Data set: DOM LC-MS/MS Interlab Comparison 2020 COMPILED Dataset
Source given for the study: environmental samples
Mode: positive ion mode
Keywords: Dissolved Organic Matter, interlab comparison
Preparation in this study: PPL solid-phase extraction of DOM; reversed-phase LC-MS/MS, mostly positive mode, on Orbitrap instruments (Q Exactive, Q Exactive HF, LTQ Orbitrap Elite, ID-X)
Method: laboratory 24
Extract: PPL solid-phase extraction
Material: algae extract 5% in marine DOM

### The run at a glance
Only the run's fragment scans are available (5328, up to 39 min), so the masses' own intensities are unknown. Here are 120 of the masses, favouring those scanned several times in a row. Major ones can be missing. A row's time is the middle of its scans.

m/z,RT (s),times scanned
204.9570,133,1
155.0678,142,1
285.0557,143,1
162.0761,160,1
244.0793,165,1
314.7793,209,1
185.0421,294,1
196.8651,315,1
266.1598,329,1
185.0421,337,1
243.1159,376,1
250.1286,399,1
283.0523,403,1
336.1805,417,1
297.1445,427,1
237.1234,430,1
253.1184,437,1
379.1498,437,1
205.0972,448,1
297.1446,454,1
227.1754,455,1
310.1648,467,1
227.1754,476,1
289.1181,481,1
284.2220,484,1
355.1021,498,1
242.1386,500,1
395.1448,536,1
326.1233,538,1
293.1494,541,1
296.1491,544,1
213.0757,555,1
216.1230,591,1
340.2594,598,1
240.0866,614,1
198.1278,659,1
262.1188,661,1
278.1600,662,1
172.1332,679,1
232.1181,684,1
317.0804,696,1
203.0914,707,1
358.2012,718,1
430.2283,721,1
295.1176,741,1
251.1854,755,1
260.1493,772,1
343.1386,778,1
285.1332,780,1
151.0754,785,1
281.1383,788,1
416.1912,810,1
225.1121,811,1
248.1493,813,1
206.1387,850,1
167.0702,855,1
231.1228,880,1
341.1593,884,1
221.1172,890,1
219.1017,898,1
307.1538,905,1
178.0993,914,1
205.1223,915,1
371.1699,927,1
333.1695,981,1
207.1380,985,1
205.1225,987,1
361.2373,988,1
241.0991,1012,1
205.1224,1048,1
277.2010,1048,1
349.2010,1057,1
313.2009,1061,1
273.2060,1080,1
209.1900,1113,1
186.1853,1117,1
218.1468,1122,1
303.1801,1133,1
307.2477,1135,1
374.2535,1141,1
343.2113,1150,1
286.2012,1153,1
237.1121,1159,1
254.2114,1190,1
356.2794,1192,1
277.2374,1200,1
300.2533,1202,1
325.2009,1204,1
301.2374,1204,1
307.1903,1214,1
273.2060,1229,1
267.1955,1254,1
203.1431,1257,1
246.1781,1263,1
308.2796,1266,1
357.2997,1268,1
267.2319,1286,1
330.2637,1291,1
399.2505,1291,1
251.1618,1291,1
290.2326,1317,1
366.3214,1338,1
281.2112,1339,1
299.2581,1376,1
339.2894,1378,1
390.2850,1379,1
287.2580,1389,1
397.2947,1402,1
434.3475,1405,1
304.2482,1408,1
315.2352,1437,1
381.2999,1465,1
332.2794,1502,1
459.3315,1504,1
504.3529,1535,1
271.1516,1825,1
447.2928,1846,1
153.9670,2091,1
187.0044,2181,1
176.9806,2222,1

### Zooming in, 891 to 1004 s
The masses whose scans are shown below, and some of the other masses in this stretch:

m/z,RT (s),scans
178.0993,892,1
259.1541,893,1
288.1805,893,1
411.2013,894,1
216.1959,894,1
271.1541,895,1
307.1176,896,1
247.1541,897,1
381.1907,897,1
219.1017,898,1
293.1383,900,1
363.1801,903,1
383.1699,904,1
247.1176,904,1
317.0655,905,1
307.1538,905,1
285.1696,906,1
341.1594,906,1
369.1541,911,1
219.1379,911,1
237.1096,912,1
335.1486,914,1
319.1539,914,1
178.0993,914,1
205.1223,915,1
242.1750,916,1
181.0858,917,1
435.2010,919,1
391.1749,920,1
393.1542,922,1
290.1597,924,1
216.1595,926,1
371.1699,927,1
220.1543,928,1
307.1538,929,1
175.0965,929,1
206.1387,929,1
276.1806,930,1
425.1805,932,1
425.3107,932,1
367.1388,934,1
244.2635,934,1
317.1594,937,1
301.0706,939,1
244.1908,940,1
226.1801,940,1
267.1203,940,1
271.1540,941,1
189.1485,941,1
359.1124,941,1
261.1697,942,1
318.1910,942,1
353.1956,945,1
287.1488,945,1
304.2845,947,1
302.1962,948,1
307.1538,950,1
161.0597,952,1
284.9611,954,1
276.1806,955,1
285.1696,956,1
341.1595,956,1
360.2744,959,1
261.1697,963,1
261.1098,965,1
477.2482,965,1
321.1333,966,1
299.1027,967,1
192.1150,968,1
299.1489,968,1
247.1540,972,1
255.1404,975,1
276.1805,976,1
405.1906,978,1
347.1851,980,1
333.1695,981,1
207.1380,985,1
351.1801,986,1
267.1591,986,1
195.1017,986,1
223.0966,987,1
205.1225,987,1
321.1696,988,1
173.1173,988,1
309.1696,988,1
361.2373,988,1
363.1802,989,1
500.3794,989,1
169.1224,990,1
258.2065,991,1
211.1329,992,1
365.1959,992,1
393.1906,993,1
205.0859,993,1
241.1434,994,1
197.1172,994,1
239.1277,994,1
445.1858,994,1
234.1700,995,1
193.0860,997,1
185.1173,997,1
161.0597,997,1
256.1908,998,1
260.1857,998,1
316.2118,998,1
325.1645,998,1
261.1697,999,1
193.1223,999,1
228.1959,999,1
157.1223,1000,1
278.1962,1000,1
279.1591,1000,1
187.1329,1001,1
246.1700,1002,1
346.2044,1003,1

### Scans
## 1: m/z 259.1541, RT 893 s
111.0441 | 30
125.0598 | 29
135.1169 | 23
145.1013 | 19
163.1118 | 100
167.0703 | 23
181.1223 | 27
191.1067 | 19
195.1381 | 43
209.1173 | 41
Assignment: Likely formula C13H22O5 ([M+H]+, ion C13H23O5+). (p = 0.87).
Peak formulas, by exact mass:
- 111.0441 = C6H7O2+ (loss of C7H16O3)
- 125.0598 = C7H9O2+ (loss of C6H14O3)
- 135.1169 = C10H15+ (loss of C3H8O5)
- 145.1013 = C11H13+
- 163.1118 = C11H15O+
- 181.1223 = C11H17O2+ (loss of C2H6O3)
- 191.1067 = C12H15O2+
- 195.1381 = C12H19O2+ (loss of CH2O2 + H2O)
- 209.1173 = C12H17O3+

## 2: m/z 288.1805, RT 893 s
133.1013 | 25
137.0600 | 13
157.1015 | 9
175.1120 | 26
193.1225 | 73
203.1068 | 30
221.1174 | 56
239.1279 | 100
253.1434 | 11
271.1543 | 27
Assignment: Ion formula C14H26NO5+; adduct and structure open. (p = 1.00).
Peak formulas, by exact mass:
- 133.1013 = C10H13+
- 137.0600 = C8H9O2+
- 157.1015 = C12H13+
- 175.1120 = C12H15O+
- 193.1225 = C12H17O2+
- 203.1068 = C13H15O2+
- 221.1174 = C13H17O3+
- 239.1279 = C13H19O4+
- 253.1434 = C14H21O4+ (loss of H2O + NH3)
- 271.1543 = C14H23O5+ (loss of NH3)

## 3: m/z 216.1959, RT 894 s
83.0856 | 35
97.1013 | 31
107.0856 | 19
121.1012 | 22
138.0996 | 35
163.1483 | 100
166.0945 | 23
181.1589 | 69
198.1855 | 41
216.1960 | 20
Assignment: Ion formula C12H26NO2+; adduct and structure open. (p = 1.00).
Peak formulas, by exact mass:
- 83.0856 = C6H11+ (loss of C6H15NO2)
- 97.1013 = C7H13+ (loss of C5H13NO2)
- 107.0856 = C8H11+
- 121.1012 = C9H13+
- 163.1483 = C12H19+ (loss of 2 H2O + NH3)
- 181.1589 = C12H21O+ (loss of H2O + NH3)
- 198.1855 = C12H24NO+ (loss of H2O)
- 216.1960 = C12H26NO2+ precursor

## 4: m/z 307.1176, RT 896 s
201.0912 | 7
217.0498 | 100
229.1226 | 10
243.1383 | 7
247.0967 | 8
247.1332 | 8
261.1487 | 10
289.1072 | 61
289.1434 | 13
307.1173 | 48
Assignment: Ion formula C16H19O6+; adduct and structure open. This scan alone may not settle the call. (p = 0.97).
Peak formulas, by exact mass:
- 201.0912 = C13H13O2+ (loss of C3H6O4)
- 217.0498 = C12H9O4+ (loss of C4H10O2)
- 229.1226 = C15H17O2+ (loss of CH2O4)
- 247.0967 = C14H15O4+ (loss of C2H4O2)
- 289.1072 = C16H17O5+ (loss of H2O)
- 307.1173 = C16H19O6+ precursor

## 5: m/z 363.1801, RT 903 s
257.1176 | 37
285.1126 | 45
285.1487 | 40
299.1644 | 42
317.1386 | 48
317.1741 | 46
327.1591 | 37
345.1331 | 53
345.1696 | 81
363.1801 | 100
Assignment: Likely formula C20H26O6 ([M+H]+, ion C20H27O6+). (p = 0.87).
Peak formulas, by exact mass:
- 257.1176 = C16H17O3+ (loss of C4H10O3)
- 285.1126 = C17H17O4+
- 285.1487 = C18H21O3+ (loss of C2H6O3)
- 299.1644 = C19H23O3+ (loss of CH2O2 + H2O)
- 317.1386 = C18H21O5+ (loss of C2H6O)
- 317.1741 = C19H25O4+ (loss of CH2O2)
- 327.1591 = C20H23O4+ (loss of 2 H2O)
- 345.1696 = C20H25O5+ (loss of H2O)
- 363.1801 = C20H27O6+ precursor

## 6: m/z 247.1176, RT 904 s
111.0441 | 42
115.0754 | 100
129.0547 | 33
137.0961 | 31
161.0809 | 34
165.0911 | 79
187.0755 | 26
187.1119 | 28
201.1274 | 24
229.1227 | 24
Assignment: Likely formula C11H18O6 ([M+H]+, ion C11H19O6+). (p = 0.87).
Peak formulas, by exact mass:
- 111.0441 = C6H7O2+ (loss of C5H12O4)
- 115.0754 = C6H11O2+ (loss of C5H8O4)
- 129.0547 = C6H9O3+ (loss of C5H10O3)
- 137.0961 = C9H13O+ (loss of C2H6O5)
- 161.0809 = C7H13O4+ (loss of C4H6O2)
- 165.0911 = C10H13O2+

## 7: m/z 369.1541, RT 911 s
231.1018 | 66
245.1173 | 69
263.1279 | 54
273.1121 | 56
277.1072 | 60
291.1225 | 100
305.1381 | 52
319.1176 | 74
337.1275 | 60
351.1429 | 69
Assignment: Likely formula C18H24O8 ([M+H]+, ion C18H25O8+). (p = 0.85).
Peak formulas, by exact mass:
- 231.1018 = C14H15O3+ (loss of C4H10O5)
- 245.1173 = C15H17O3+ (loss of C3H8O5)
- 263.1279 = C15H19O4+ (loss of C3H6O4)
- 273.1121 = C16H17O4+
- 277.1072 = C15H17O5+ (loss of C3H8O3)
- 291.1225 = C16H19O5+ (loss of C2H6O3)
- 305.1381 = C17H21O5+ (loss of CH2O2 + H2O)
- 319.1176 = C17H19O6+
- 337.1275 = C17H21O7+ (loss of CH4O)

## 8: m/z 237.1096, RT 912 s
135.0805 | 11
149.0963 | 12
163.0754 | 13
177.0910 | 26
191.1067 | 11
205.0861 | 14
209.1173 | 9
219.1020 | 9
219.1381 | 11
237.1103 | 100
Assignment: Likely formula C11H18O4 ([M+Na]+, ion C11H18NaO4+). This ion alone may not settle the call. (p = 0.81).
Peak formulas, by exact mass:
- 135.0805 = C9H11O+
- 149.0963 = C10H13O+
- 163.0754 = C10H11O2+
- 177.0910 = C11H13O2+
- 237.1103 = C11H18NaO4+ precursor

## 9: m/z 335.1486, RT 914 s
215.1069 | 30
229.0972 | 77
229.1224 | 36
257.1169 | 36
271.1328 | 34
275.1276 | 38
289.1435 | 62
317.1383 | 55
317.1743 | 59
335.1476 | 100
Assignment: Ion formula C18H23O6+; adduct and structure open. (p = 0.99).
Peak formulas, by exact mass:
- 215.1069 = C14H15O2+ (loss of C4H8O4)
- 229.1224 = C15H17O2+ (loss of C3H6O4)
- 257.1169 = C16H17O3+ (loss of C2H6O3)
- 271.1328 = C17H19O3+ (loss of CH2O2 + H2O)
- 275.1276 = C16H19O4+ (loss of C2H4O2)
- 289.1435 = C17H21O4+ (loss of CH2O2)
- 317.1383 = C18H21O5+ (loss of H2O)
- 335.1476 = C18H23O6+ precursor

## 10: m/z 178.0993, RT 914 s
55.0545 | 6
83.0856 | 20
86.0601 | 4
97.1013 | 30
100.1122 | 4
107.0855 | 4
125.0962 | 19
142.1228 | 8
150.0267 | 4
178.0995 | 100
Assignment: Tentatively 8-chlorooctanamide, NC(=O)CCCCCCCCl (C8H16ClNO, [M+H]+). (p = 0.62).
Peak formulas, by exact mass:
- 55.0545 = C4H7+ (loss of C4H10ClNO)
- 83.0856 = C6H11+ (loss of C2H6ClNO)
- 86.0601 = C4H8NO+ (loss of C4H9Cl)
- 97.1013 = C7H13+ (loss of CH4ClNO)
- 100.1122 = C6H14N+ (loss of C2H3ClO)
- 142.1228 = C8H16NO+ (loss of HCl)
- 178.0995 = C8H17ClNO+ precursor
Ranked candidates for C8H16ClNO [M+H]+:
- 0.62 8-chlorooctanamide, NC(=O)CCCCCCCCl
- 0.38 none of these

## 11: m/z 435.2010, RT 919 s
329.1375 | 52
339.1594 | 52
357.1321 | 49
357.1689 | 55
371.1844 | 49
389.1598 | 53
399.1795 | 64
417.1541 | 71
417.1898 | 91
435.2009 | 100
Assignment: Likely formula C23H30O8 ([M+H]+, ion C23H31O8+). (p = 0.89).
Peak formulas, by exact mass:
- 339.1594 = C21H23O4+
- 357.1689 = C21H25O5+ (loss of C2H6O3)
- 389.1598 = C21H25O7+ (loss of C2H6O)
- 399.1795 = C23H27O6+ (loss of 2 H2O)
- 435.2009 = C23H31O8+ precursor

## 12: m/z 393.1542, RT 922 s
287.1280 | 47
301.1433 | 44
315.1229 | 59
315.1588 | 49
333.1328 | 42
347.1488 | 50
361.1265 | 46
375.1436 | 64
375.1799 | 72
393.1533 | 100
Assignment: Likely formula C20H24O8 ([M+H]+, ion C20H25O8+). (p = 0.86).
Peak formulas, by exact mass:
- 287.1280 = C17H19O4+ (loss of C3H6O4)
- 301.1433 = C18H21O4+ (loss of C2H4O4)
- 315.1229 = C18H19O5+ (loss of C2H6O3)
- 315.1588 = C19H23O4+ (loss of CH2O4)
- 333.1328 = C18H21O6+ (loss of C2H4O2)
- 347.1488 = C19H23O6+ (loss of CH2O2)
- 375.1436 = C20H23O7+ (loss of H2O)
- 393.1533 = C20H25O8+ precursor

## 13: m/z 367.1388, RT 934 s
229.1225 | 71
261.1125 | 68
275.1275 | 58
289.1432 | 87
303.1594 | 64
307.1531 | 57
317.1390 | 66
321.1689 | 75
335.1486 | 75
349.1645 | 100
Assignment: Ion formula probably C18H23O8+. (p = 0.88).
Peak formulas, by exact mass:
- 229.1225 = C15H17O2+ (loss of C3H6O6)
- 261.1125 = C15H17O4+ (loss of C3H6O4)
- 275.1275 = C16H19O4+ (loss of C2H4O4)
- 289.1432 = C17H21O4+ (loss of CH2O4)

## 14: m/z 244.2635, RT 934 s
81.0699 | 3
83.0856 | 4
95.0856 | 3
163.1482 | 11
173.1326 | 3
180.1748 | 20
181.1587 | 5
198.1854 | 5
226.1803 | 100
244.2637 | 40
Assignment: Ion formula probably C15H34NO+. This scan alone may not settle the call. Much of the strong signal is not assigned to this ion.

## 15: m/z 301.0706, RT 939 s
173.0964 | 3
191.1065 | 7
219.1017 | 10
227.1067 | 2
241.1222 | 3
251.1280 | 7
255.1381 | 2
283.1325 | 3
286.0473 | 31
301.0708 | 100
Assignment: Ion formula probably C16H13O6+. (p = 0.89).
Peak formulas, by exact mass:
- 286.0473 = C15H10O6+•
- 301.0708 = C16H13O6+ precursor

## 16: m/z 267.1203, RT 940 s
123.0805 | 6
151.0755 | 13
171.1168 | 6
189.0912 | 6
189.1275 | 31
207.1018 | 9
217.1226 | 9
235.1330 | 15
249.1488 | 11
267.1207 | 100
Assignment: Ion formula probably C12H20NaO5+.

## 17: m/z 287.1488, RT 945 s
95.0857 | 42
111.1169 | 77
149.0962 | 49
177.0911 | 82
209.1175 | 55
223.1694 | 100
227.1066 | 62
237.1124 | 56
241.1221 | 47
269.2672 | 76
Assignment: Likely formula C14H22O6 ([M+H]+, ion C14H23O6+). (p = 0.82).
Peak formulas, by exact mass:
- 95.0857 = C7H11+ (loss of C7H12O6)
- 111.1169 = C8H15+ (loss of C6H8O6)
- 149.0962 = C10H13O+ (loss of C4H10O5)
- 177.0911 = C11H13O2+
- 209.1175 = C12H17O3+ (loss of C2H6O3)
- 237.1124 = C13H17O4+

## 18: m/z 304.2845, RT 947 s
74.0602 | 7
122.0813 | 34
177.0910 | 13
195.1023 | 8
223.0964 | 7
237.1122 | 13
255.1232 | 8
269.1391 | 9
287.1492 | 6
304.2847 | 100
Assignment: Ion formula C17H38NO3+; adduct and structure open. This ion alone may not settle the call.

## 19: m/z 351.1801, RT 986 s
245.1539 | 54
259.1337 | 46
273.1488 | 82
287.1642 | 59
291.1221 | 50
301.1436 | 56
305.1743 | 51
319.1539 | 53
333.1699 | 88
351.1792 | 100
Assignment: Likely formula C19H26O6 ([M+H]+, ion C19H27O6+). (p = 0.88).
Peak formulas, by exact mass:
- 245.1539 = C16H21O2+ (loss of C3H6O4)
- 259.1337 = C16H19O3+ (loss of C3H8O3)
- 273.1488 = C17H21O3+ (loss of C2H6O3)
- 287.1642 = C18H23O3+ (loss of CH2O2 + H2O)
- 291.1221 = C16H19O5+ (loss of C3H8O)
- 301.1436 = C18H21O4+
- 305.1743 = C18H25O4+ (loss of CH2O2)
- 319.1539 = C18H23O5+ (loss of CH4O)
- 333.1699 = C19H25O5+ (loss of H2O)
- 351.1792 = C19H27O6+ precursor

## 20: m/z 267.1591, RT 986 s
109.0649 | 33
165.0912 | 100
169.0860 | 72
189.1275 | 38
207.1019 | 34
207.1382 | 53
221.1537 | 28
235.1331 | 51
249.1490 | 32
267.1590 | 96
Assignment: Ion formula C15H23O4+; adduct and structure open. (p = 1.00).
Peak formulas, by exact mass:
- 109.0649 = C7H9O+ (loss of C8H14O3)
- 165.0912 = C10H13O2+ (loss of C5H10O2)
- 169.0860 = C9H13O3+ (loss of C6H10O)
- 189.1275 = C13H17O+ (loss of C2H6O3)
- 207.1019 = C12H15O3+ (loss of C3H8O)
- 207.1382 = C13H19O2+ (loss of C2H4O2)
- 221.1537 = C14H21O2+ (loss of CH2O2)
- 235.1331 = C14H19O3+ (loss of CH4O)
- 249.1490 = C15H21O3+ (loss of H2O)
- 267.1590 = C15H23O4+ precursor

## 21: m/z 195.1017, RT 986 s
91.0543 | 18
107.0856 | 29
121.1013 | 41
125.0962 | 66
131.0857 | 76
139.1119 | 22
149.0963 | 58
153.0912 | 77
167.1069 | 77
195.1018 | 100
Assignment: Ion formula C11H15O3+; adduct and structure open. (p = 1.00).
Peak formulas, by exact mass:
- 91.0543 = C7H7+ (loss of C4H8O3)
- 107.0856 = C8H11+ (loss of C3H4O3)
- 121.1013 = C9H13+ (loss of C2H2O3)
- 125.0962 = C8H13O+ (loss of C3H2O2)
- 131.0857 = C10H11+ (loss of CH2O2 + H2O)
- 139.1119 = C9H15O+ (loss of C2O2)
- 149.0963 = C10H13O+ (loss of CH2O2)
- 153.0912 = C9H13O2+ (loss of C2H2O)
- 167.1069 = C10H15O2+ (loss of CO)
- 195.1018 = C11H15O3+ precursor

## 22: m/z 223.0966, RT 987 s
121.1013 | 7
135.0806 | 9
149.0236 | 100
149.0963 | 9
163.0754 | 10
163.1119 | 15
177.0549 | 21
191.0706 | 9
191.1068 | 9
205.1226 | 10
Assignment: Ion formula C12H15O4+; adduct and structure open. (p = 1.00).
Peak formulas, by exact mass:
- 121.1013 = C9H13+ (loss of C3H2O4)
- 135.0806 = C9H11O+ (loss of C3H4O3)
- 149.0236 = C8H5O3+ (loss of C4H10O)
- 149.0963 = C10H13O+ (loss of C2H2O3)
- 163.0754 = C10H11O2+ (loss of C2H4O2)
- 177.0549 = C10H9O3+ (loss of C2H6O)
- 191.0706 = C11H11O3+ (loss of CH4O)

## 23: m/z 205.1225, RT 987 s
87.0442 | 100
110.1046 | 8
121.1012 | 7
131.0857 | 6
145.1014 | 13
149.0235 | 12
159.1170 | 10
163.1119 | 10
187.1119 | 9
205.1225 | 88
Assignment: Ion formula C13H17O2+; adduct and structure open. (p = 0.99).
Peak formulas, by exact mass:
- 87.0442 = C4H7O2+ (loss of C9H10)
- 121.1012 = C9H13+ (loss of C4H4O2)
- 131.0857 = C10H11+ (loss of C3H6O2)
- 145.1014 = C11H13+ (loss of C2H4O2)
- 159.1170 = C12H15+ (loss of CH2O2)
- 163.1119 = C11H15O+ (loss of C2H2O)
- 187.1119 = C13H15O+ (loss of H2O)
- 205.1225 = C13H17O2+ precursor

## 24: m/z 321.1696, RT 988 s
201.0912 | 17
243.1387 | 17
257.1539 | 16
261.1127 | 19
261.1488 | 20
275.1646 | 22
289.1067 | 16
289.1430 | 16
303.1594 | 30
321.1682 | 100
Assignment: Ion formula probably C18H25O5+. (p = 0.80).
Peak formulas, by exact mass:
- 201.0912 = C13H13O2+ (loss of C5H12O3)
- 243.1387 = C16H19O2+ (loss of C2H6O3)
- 257.1539 = C17H21O2+ (loss of CH2O2 + H2O)
- 261.1127 = C15H17O4+ (loss of C3H8O)
- 261.1488 = C16H21O3+ (loss of C2H4O2)
- 275.1646 = C17H23O3+ (loss of CH2O2)
- 289.1430 = C17H21O4+ (loss of CH4O)
- 303.1594 = C18H23O4+ (loss of H2O)
- 321.1682 = C18H25O5+ precursor

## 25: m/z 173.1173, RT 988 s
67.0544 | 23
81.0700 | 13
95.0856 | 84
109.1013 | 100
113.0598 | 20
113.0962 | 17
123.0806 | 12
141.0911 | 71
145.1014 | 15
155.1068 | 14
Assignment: Ion formula C9H17O3+; adduct and structure open. (p = 1.00).
Peak formulas, by exact mass:
- 67.0544 = C5H7+ (loss of C4H10O3)
- 81.0700 = C6H9+ (loss of C3H8O3)
- 95.0856 = C7H11+ (loss of C2H6O3)
- 109.1013 = C8H13+ (loss of CH2O2 + H2O)
- 113.0598 = C6H9O2+ (loss of C3H8O)
- 113.0962 = C7H13O+ (loss of C2H4O2)
- 123.0806 = C8H11O+
- 141.0911 = C8H13O2+ (loss of CH4O)
- 155.1068 = C9H15O2+ (loss of H2O)

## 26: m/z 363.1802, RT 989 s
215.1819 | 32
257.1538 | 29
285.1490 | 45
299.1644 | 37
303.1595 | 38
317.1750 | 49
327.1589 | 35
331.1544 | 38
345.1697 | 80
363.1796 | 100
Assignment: Likely formula C20H26O6 ([M+H]+, ion C20H27O6+). (p = 0.83).
Peak formulas, by exact mass:
- 257.1538 = C17H21O2+ (loss of C3H6O4)
- 285.1490 = C18H21O3+ (loss of C2H6O3)
- 299.1644 = C19H23O3+ (loss of CH2O2 + H2O)
- 303.1595 = C18H23O4+ (loss of C2H4O2)
- 317.1750 = C19H25O4+ (loss of CH2O2)
- 327.1589 = C20H23O4+ (loss of 2 H2O)
- 331.1544 = C19H23O5+ (loss of CH4O)
- 345.1697 = C20H25O5+ (loss of H2O)
- 363.1796 = C20H27O6+ precursor

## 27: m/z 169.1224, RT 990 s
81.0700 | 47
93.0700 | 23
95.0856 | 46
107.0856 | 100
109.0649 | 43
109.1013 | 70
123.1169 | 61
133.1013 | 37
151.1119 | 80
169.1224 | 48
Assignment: Ion formula C10H17O2+; adduct and structure open. (p = 1.00).
Peak formulas, by exact mass:
- 81.0700 = C6H9+ (loss of C4H8O2)
- 93.0700 = C7H9+ (loss of C3H8O2)
- 95.0856 = C7H11+ (loss of C3H6O2)
- 107.0856 = C8H11+ (loss of C2H6O2)
- 109.0649 = C7H9O+ (loss of C3H8O)
- 109.1013 = C8H13+ (loss of C2H4O2)
- 123.1169 = C9H15+ (loss of CH2O2)
- 133.1013 = C10H13+ (loss of 2 H2O)
- 151.1119 = C10H15O+ (loss of H2O)
- 169.1224 = C10H17O2+ precursor

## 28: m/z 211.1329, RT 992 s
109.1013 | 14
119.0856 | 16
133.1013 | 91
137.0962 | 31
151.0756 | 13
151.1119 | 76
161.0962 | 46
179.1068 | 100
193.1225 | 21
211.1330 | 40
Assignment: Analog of Methyl jasmonate (CCC=CCC1C(=O)CCC1CC(=O)OC); mass difference -14.0157, -CH2. That gives C12H18O3 ([M+H]+). Likely change: one CH2 fewer (demethylated form or lower homolog). The formula is firmer than the structure.
Peak formulas, by exact mass:
- 109.1013 = C8H13+ (loss of C4H6O3)
- 119.0856 = C9H11+ (loss of C3H8O3)
- 133.1013 = C10H13+ (loss of C2H6O3)
- 137.0962 = C9H13O+ (loss of C3H6O2)
- 151.0756 = C9H11O2+ (loss of C3H8O)
- 151.1119 = C10H15O+ (loss of C2H4O2)
- 161.0962 = C11H13O+
- 179.1068 = C11H15O2+ (loss of CH4O)
- 193.1225 = C12H17O2+ (loss of H2O)
- 211.1330 = C12H19O3+ precursor

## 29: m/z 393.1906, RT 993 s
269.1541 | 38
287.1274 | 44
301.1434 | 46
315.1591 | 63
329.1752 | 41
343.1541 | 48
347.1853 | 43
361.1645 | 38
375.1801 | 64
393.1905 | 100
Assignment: Likely formula C21H28O7 ([M+H]+, ion C21H29O7+). (p = 0.86).
Peak formulas, by exact mass:
- 269.1541 = C18H21O2+ (loss of C3H8O5)
- 287.1274 = C17H19O4+ (loss of C4H10O3)
- 301.1434 = C18H21O4+ (loss of C3H8O3)
- 315.1591 = C19H23O4+ (loss of C2H6O3)
- 329.1752 = C20H25O4+ (loss of CH2O2 + H2O)
- 343.1541 = C20H23O5+
- 347.1853 = C20H27O5+ (loss of CH2O2)
- 361.1645 = C20H25O6+ (loss of CH4O)
- 375.1801 = C21H27O6+ (loss of H2O)
- 393.1905 = C21H29O7+ precursor

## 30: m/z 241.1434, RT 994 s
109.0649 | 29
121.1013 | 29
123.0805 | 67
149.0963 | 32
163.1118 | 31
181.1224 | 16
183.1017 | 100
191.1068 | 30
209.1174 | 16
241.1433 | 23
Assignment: Ion formula C13H21O4+; adduct and structure open. (p = 1.00).
Peak formulas, by exact mass:
- 109.0649 = C7H9O+ (loss of C6H12O3)
- 121.1013 = C9H13+ (loss of C4H8O4)
- 123.0805 = C8H11O+ (loss of C5H10O3)
- 149.0963 = C10H13O+ (loss of C3H8O3)
- 163.1118 = C11H15O+ (loss of C2H6O3)
- 181.1224 = C11H17O2+ (loss of C2H4O2)
- 183.1017 = C10H15O3+ (loss of C3H6O)
- 191.1068 = C12H15O2+
- 209.1174 = C12H17O3+ (loss of CH4O)
- 241.1433 = C13H21O4+ precursor

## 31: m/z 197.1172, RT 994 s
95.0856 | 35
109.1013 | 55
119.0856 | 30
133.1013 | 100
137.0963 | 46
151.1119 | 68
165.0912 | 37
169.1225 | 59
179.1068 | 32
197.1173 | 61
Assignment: Ion formula C11H17O3+; adduct and structure open. (p = 1.00).
Peak formulas, by exact mass:
- 95.0856 = C7H11+ (loss of C4H6O3)
- 109.1013 = C8H13+ (loss of C3H4O3)
- 119.0856 = C9H11+ (loss of C2H6O3)
- 133.1013 = C10H13+ (loss of CH2O2 + H2O)
- 137.0963 = C9H13O+ (loss of C2H4O2)
- 151.1119 = C10H15O+ (loss of CH2O2)
- 165.0912 = C10H13O2+ (loss of CH4O)
- 169.1225 = C10H17O2+ (loss of CO)
- 179.1068 = C11H15O2+ (loss of H2O)
- 197.1173 = C11H17O3+ precursor

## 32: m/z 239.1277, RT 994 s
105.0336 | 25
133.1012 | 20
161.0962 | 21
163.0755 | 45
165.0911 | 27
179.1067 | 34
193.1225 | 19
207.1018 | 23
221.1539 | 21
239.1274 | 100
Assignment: Ion formula C13H19O4+; adduct and structure open. May be an in-source fragment. (p = 1.00).
Peak formulas, by exact mass:
- 105.0336 = C7H5O+ (loss of C6H14O3)
- 133.1012 = C10H13+ (loss of C3H6O4)
- 161.0962 = C11H13O+ (loss of C2H6O3)
- 163.0755 = C10H11O2+ (loss of C3H8O2)
- 165.0911 = C10H13O2+ (loss of C3H6O2)
- 179.1067 = C11H15O2+ (loss of C2H4O2)
- 193.1225 = C12H17O2+ (loss of CH2O2)
- 207.1018 = C12H15O3+ (loss of CH4O)
- 239.1274 = C13H19O4+ precursor

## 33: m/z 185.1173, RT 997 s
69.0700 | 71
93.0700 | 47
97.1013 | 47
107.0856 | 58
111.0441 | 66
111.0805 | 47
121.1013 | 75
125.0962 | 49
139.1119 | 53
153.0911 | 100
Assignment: Ion formula C10H17O3+; adduct and structure open. (p = 1.00).
Peak formulas, by exact mass:
- 69.0700 = C5H9+ (loss of C5H8O3)
- 93.0700 = C7H9+ (loss of C3H8O3)
- 97.1013 = C7H13+ (loss of C3H4O3)
- 107.0856 = C8H11+ (loss of C2H6O3)
- 111.0441 = C6H7O2+ (loss of C4H10O)
- 111.0805 = C7H11O+ (loss of C3H6O2)
- 121.1013 = C9H13+ (loss of CH2O2 + H2O)
- 125.0962 = C8H13O+ (loss of C2H4O2)
- 139.1119 = C9H15O+ (loss of CH2O2)
- 153.0911 = C9H13O2+ (loss of CH4O)

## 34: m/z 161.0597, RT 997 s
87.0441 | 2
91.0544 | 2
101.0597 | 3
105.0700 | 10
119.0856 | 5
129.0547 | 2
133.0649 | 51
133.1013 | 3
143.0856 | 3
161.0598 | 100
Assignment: Ion formula C10H9O2+; adduct and structure open. (p = 1.00).
Peak formulas, by exact mass:
- 91.0544 = C7H7+ (loss of C3H2O2)
- 105.0700 = C8H9+ (loss of C2O2)
- 133.0649 = C9H9O+ (loss of CO)
- 161.0598 = C10H9O2+ precursor

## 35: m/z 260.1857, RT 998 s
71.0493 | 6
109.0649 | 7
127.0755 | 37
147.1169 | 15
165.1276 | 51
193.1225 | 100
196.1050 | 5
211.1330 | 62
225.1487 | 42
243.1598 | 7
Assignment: Ion formula C13H26NO4+; adduct and structure open. (p = 1.00).
Peak formulas, by exact mass:
- 71.0493 = C4H7O+ (loss of C9H19NO3)
- 109.0649 = C7H9O+
- 127.0755 = C7H11O2+ (loss of C6H15NO2)
- 147.1169 = C11H15+
- 165.1276 = C11H17O+
- 193.1225 = C12H17O2+
- 211.1330 = C12H19O3+
- 225.1487 = C13H21O3+ (loss of H2O + NH3)
- 243.1598 = C13H23O4+ (loss of NH3)

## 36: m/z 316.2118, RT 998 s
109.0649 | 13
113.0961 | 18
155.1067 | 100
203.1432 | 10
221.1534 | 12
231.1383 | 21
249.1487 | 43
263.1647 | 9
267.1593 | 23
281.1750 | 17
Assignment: Ion formula C16H30NO5+; adduct and structure open. (p = 1.00).
Peak formulas, by exact mass:
- 109.0649 = C7H9O+
- 113.0961 = C7H13O+
- 155.1067 = C9H15O2+ (loss of C7H15NO3)
- 203.1432 = C14H19O+
- 221.1534 = C14H21O2+
- 231.1383 = C15H19O2+
- 249.1487 = C15H21O3+
- 263.1647 = C16H23O3+ (loss of 2 H2O + NH3)
- 267.1593 = C15H23O4+
- 281.1750 = C16H25O4+ (loss of H2O + NH3)

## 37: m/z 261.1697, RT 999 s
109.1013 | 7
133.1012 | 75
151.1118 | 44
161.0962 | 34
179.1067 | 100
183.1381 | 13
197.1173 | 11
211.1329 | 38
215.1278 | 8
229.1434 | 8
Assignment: Likely formula C13H24O5 ([M+H]+, ion C13H25O5+). (p = 1.00).
Peak formulas, by exact mass:
- 109.1013 = C8H13+ (loss of C5H12O5)
- 133.1012 = C10H13+
- 151.1118 = C10H15O+
- 161.0962 = C11H13O+
- 179.1067 = C11H15O2+
- 183.1381 = C11H19O2+ (loss of C2H6O3)
- 197.1173 = C11H17O3+
- 211.1329 = C12H19O3+
- 215.1278 = C11H19O4+ (loss of C2H6O)
- 229.1434 = C12H21O4+ (loss of CH4O)

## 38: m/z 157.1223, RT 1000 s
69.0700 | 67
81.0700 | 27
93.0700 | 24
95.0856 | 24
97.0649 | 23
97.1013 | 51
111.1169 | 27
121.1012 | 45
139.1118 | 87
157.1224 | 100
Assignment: Likely formula C9H16O2 ([M+H]+, ion C9H17O2+). (p = 0.93).
Peak formulas, by exact mass:
- 69.0700 = C5H9+ (loss of C4H8O2)
- 81.0700 = C6H9+ (loss of C3H8O2)
- 93.0700 = C7H9+
- 95.0856 = C7H11+ (loss of C2H6O2)
- 97.0649 = C6H9O+ (loss of C3H8O)
- 97.1013 = C7H13+ (loss of C2H4O2)
- 111.1169 = C8H15+ (loss of CH2O2)
- 121.1012 = C9H13+ (loss of 2 H2O)
- 139.1118 = C9H15O+ (loss of H2O)
- 157.1224 = C9H17O2+ precursor
Ranked candidates for C9H16O2 [M+H]+:
- 0.03 Hept-trans-2-en-1-yl acetate, CCCCC=CCOC(C)=O
- 0.03 hex-2-en-1-yl propanoate, CCCC=CCOC(=O)CC
- 0.03 Delta-nonalactone, CCCCC1CCCC(=O)O1
- 0.03 Allyl hexanoate, C=CCOC(=O)CCCCC
- 0.88 none of these

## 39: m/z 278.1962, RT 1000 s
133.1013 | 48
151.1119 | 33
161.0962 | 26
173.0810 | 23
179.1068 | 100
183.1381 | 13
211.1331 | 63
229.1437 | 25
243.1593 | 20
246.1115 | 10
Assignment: Elutes with scan 37, and together they fit one molecule, C13H24O5, as [M+H]+ there and [M+NH4]+ here. That would make the ion C13H28NO5+.
Peak formulas, by exact mass:
- 133.1013 = C10H13+
- 151.1119 = C10H15O+
- 161.0962 = C11H13O+
- 179.1068 = C11H15O2+
- 183.1381 = C11H19O2+
- 211.1331 = C12H19O3+
- 229.1437 = C12H21O4+
- 243.1593 = C13H23O4+ (loss of H2O + NH3)

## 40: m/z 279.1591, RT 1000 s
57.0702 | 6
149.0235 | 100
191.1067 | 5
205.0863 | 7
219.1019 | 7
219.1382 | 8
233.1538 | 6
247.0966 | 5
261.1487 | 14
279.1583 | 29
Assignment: Ion formula C16H23O4+; adduct and structure open. (p = 1.00).
Peak formulas, by exact mass:
- 57.0702 = C4H9+
- 149.0235 = C8H5O3+ (loss of C8H18O)
- 191.1067 = C12H15O2+ (loss of C4H8O2)
- 205.0863 = C12H13O3+ (loss of C4H10O)
- 219.1019 = C13H15O3+ (loss of C3H8O)
- 219.1382 = C14H19O2+ (loss of C2H4O2)
- 233.1538 = C15H21O2+ (loss of CH2O2)
- 261.1487 = C16H21O3+ (loss of H2O)
- 279.1583 = C16H23O4+ precursor

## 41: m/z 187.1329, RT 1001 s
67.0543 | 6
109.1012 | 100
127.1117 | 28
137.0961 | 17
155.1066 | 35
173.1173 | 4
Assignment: Ion formula C10H19O3+; adduct and structure open. (p = 1.00).
Peak formulas, by exact mass:
- 67.0543 = C5H7+ (loss of C5H12O3)
- 109.1012 = C8H13+ (loss of C2H6O3)
- 127.1117 = C8H15O+ (loss of C2H4O2)
- 137.0961 = C9H13O+
- 155.1066 = C9H15O2+ (loss of CH4O)
- 173.1173 = C9H17O3+ (loss of CH2)

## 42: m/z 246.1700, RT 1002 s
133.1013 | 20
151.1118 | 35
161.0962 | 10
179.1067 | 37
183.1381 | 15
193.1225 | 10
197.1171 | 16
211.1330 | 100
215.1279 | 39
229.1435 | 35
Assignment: Ion formula C12H24NO4+; adduct and structure open. (p = 1.00).
Peak formulas, by exact mass:
- 133.1013 = C10H13+
- 151.1118 = C10H15O+
- 161.0962 = C11H13O+
- 179.1067 = C11H15O2+
- 183.1381 = C11H19O2+ (loss of CH5NO2)
- 193.1225 = C12H17O2+ (loss of 2 H2O + NH3)
- 197.1171 = C11H17O3+
- 211.1330 = C12H19O3+ (loss of H2O + NH3)
- 215.1279 = C11H19O4+ (loss of CH5N)
- 229.1435 = C12H21O4+ (loss of NH3)

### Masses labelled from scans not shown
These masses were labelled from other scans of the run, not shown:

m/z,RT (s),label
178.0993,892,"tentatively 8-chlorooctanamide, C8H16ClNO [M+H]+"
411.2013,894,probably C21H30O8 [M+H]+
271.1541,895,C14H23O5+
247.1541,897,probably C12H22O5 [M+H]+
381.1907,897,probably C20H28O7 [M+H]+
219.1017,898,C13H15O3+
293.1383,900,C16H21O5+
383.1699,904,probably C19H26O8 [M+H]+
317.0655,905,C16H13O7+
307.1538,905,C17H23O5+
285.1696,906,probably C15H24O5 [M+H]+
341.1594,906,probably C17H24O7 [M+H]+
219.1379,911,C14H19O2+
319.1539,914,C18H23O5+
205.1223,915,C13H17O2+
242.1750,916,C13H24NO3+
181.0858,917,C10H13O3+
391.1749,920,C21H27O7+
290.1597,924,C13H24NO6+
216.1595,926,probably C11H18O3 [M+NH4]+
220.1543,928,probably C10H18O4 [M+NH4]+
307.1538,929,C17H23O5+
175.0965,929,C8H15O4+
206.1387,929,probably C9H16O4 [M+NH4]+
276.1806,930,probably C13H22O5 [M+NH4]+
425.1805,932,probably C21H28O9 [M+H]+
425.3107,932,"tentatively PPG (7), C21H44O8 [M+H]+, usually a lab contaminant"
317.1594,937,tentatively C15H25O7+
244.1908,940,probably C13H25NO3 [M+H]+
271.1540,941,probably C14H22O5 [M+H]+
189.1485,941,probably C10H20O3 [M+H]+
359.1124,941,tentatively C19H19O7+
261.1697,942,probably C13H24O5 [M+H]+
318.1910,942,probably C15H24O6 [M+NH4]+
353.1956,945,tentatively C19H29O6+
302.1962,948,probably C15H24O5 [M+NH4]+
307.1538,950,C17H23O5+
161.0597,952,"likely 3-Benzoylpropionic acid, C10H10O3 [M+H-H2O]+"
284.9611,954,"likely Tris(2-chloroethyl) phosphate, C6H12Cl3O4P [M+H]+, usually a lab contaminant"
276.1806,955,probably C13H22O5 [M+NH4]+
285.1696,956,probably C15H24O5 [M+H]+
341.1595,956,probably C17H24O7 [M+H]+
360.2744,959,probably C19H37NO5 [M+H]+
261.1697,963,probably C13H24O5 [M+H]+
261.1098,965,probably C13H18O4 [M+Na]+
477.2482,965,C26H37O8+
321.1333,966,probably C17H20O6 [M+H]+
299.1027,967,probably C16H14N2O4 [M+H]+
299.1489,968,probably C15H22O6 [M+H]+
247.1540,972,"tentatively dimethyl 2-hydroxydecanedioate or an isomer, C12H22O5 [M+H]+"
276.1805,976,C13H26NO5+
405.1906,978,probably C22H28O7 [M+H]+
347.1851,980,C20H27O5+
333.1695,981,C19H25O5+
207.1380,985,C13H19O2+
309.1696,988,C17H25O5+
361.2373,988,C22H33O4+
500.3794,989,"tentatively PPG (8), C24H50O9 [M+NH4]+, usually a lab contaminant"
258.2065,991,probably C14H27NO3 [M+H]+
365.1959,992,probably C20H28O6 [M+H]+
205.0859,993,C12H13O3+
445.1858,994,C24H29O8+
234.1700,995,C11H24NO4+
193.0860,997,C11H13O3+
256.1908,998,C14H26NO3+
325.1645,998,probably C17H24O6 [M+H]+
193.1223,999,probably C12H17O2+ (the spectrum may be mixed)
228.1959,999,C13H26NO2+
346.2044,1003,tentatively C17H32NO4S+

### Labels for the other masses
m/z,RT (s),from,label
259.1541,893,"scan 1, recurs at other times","probably C13H22O5 [M+H]+ (perhaps background, or a peak's tail)"
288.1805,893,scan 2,C14H26NO5+
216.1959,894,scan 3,C12H26NO2+
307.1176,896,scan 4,probably C16H19O6+
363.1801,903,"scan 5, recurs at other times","probably C20H26O6 [M+H]+ (perhaps background, or a peak's tail)"
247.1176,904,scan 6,probably C11H18O6 [M+H]+
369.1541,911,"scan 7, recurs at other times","probably C18H24O8 [M+H]+ (perhaps background, or a peak's tail)"
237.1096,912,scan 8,probably C11H18O4 [M+Na]+
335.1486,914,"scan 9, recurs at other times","C18H23O6+ (perhaps background, or a peak's tail)"
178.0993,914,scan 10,"tentatively 8-chlorooctanamide, C8H16ClNO [M+H]+"
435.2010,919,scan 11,probably C23H30O8 [M+H]+
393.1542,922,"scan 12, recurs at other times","probably C20H24O8 [M+H]+ (perhaps background, or a peak's tail)"
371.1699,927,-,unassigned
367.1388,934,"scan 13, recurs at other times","tentatively C18H23O8+ (perhaps background, or a peak's tail)"
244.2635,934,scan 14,tentatively C15H34NO+ (the spectrum may be mixed)
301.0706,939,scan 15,tentatively C16H13O6+
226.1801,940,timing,probably [M+H-H2O]+ of the molecule that gives 244.1908 (C13H25NO3)
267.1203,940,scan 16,tentatively C12H20NaO5+
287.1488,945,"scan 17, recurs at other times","probably C14H22O6 [M+H]+ (perhaps background, or a peak's tail)"
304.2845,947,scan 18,probably C17H38NO3+
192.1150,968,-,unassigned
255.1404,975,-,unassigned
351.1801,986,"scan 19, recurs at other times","probably C19H26O6 [M+H]+ (perhaps background, or a peak's tail)"
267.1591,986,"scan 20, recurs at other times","C15H23O4+ (perhaps background, or a peak's tail)"
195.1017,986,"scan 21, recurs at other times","C11H15O3+ (perhaps background, or a peak's tail)"
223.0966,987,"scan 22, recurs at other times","C12H15O4+ (perhaps background, or a peak's tail)"
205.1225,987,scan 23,C13H17O2+
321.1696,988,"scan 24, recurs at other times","tentatively C18H25O5+ (perhaps background, or a peak's tail)"
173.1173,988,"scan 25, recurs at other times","C9H17O3+ (perhaps background, or a peak's tail)"
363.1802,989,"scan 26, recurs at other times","probably C20H26O6 [M+H]+ (perhaps background, or a peak's tail)"
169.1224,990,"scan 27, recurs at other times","C10H17O2+ (perhaps background, or a peak's tail)"
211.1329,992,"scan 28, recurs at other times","probably C12H18O3 [M+H]+ (perhaps background, or a peak's tail)"
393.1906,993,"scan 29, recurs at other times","probably C21H28O7 [M+H]+ (perhaps background, or a peak's tail)"
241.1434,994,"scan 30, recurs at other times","C13H21O4+ (perhaps background, or a peak's tail)"
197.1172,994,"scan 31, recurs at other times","C11H17O3+ (perhaps background, or a peak's tail)"
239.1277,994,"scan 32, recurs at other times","C13H19O4+ (perhaps background, or a peak's tail)"
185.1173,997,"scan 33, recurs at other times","C10H17O3+ (perhaps background, or a peak's tail)"
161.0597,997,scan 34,C10H9O2+
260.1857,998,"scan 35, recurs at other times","C13H26NO4+ (perhaps background, or a peak's tail)"
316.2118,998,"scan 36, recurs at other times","C16H30NO5+ (perhaps background, or a peak's tail)"
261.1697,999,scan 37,probably C13H24O5 [M+H]+
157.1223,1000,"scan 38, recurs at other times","probably C9H16O2 [M+H]+ (perhaps background, or a peak's tail)"
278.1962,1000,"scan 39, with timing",probably [M+NH4]+ of the molecule that gives 261.1697 (C13H24O5)
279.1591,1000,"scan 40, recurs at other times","C16H23O4+ (perhaps background, or a peak's tail)"
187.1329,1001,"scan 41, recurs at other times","C10H19O3+ (perhaps background, or a peak's tail)"
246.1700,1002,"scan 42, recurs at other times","C12H24NO4+ (perhaps background, or a peak's tail)"

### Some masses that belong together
- At 940 s, 2 masses probably come from one molecule, C13H25NO3: 244.1908 [M+H]+ and 226.1801 [M+H-H2O]+.
- At 999 s, 2 masses probably come from one molecule, C13H24O5: 261.1697 [M+H]+ and 278.1962 [M+NH4]+.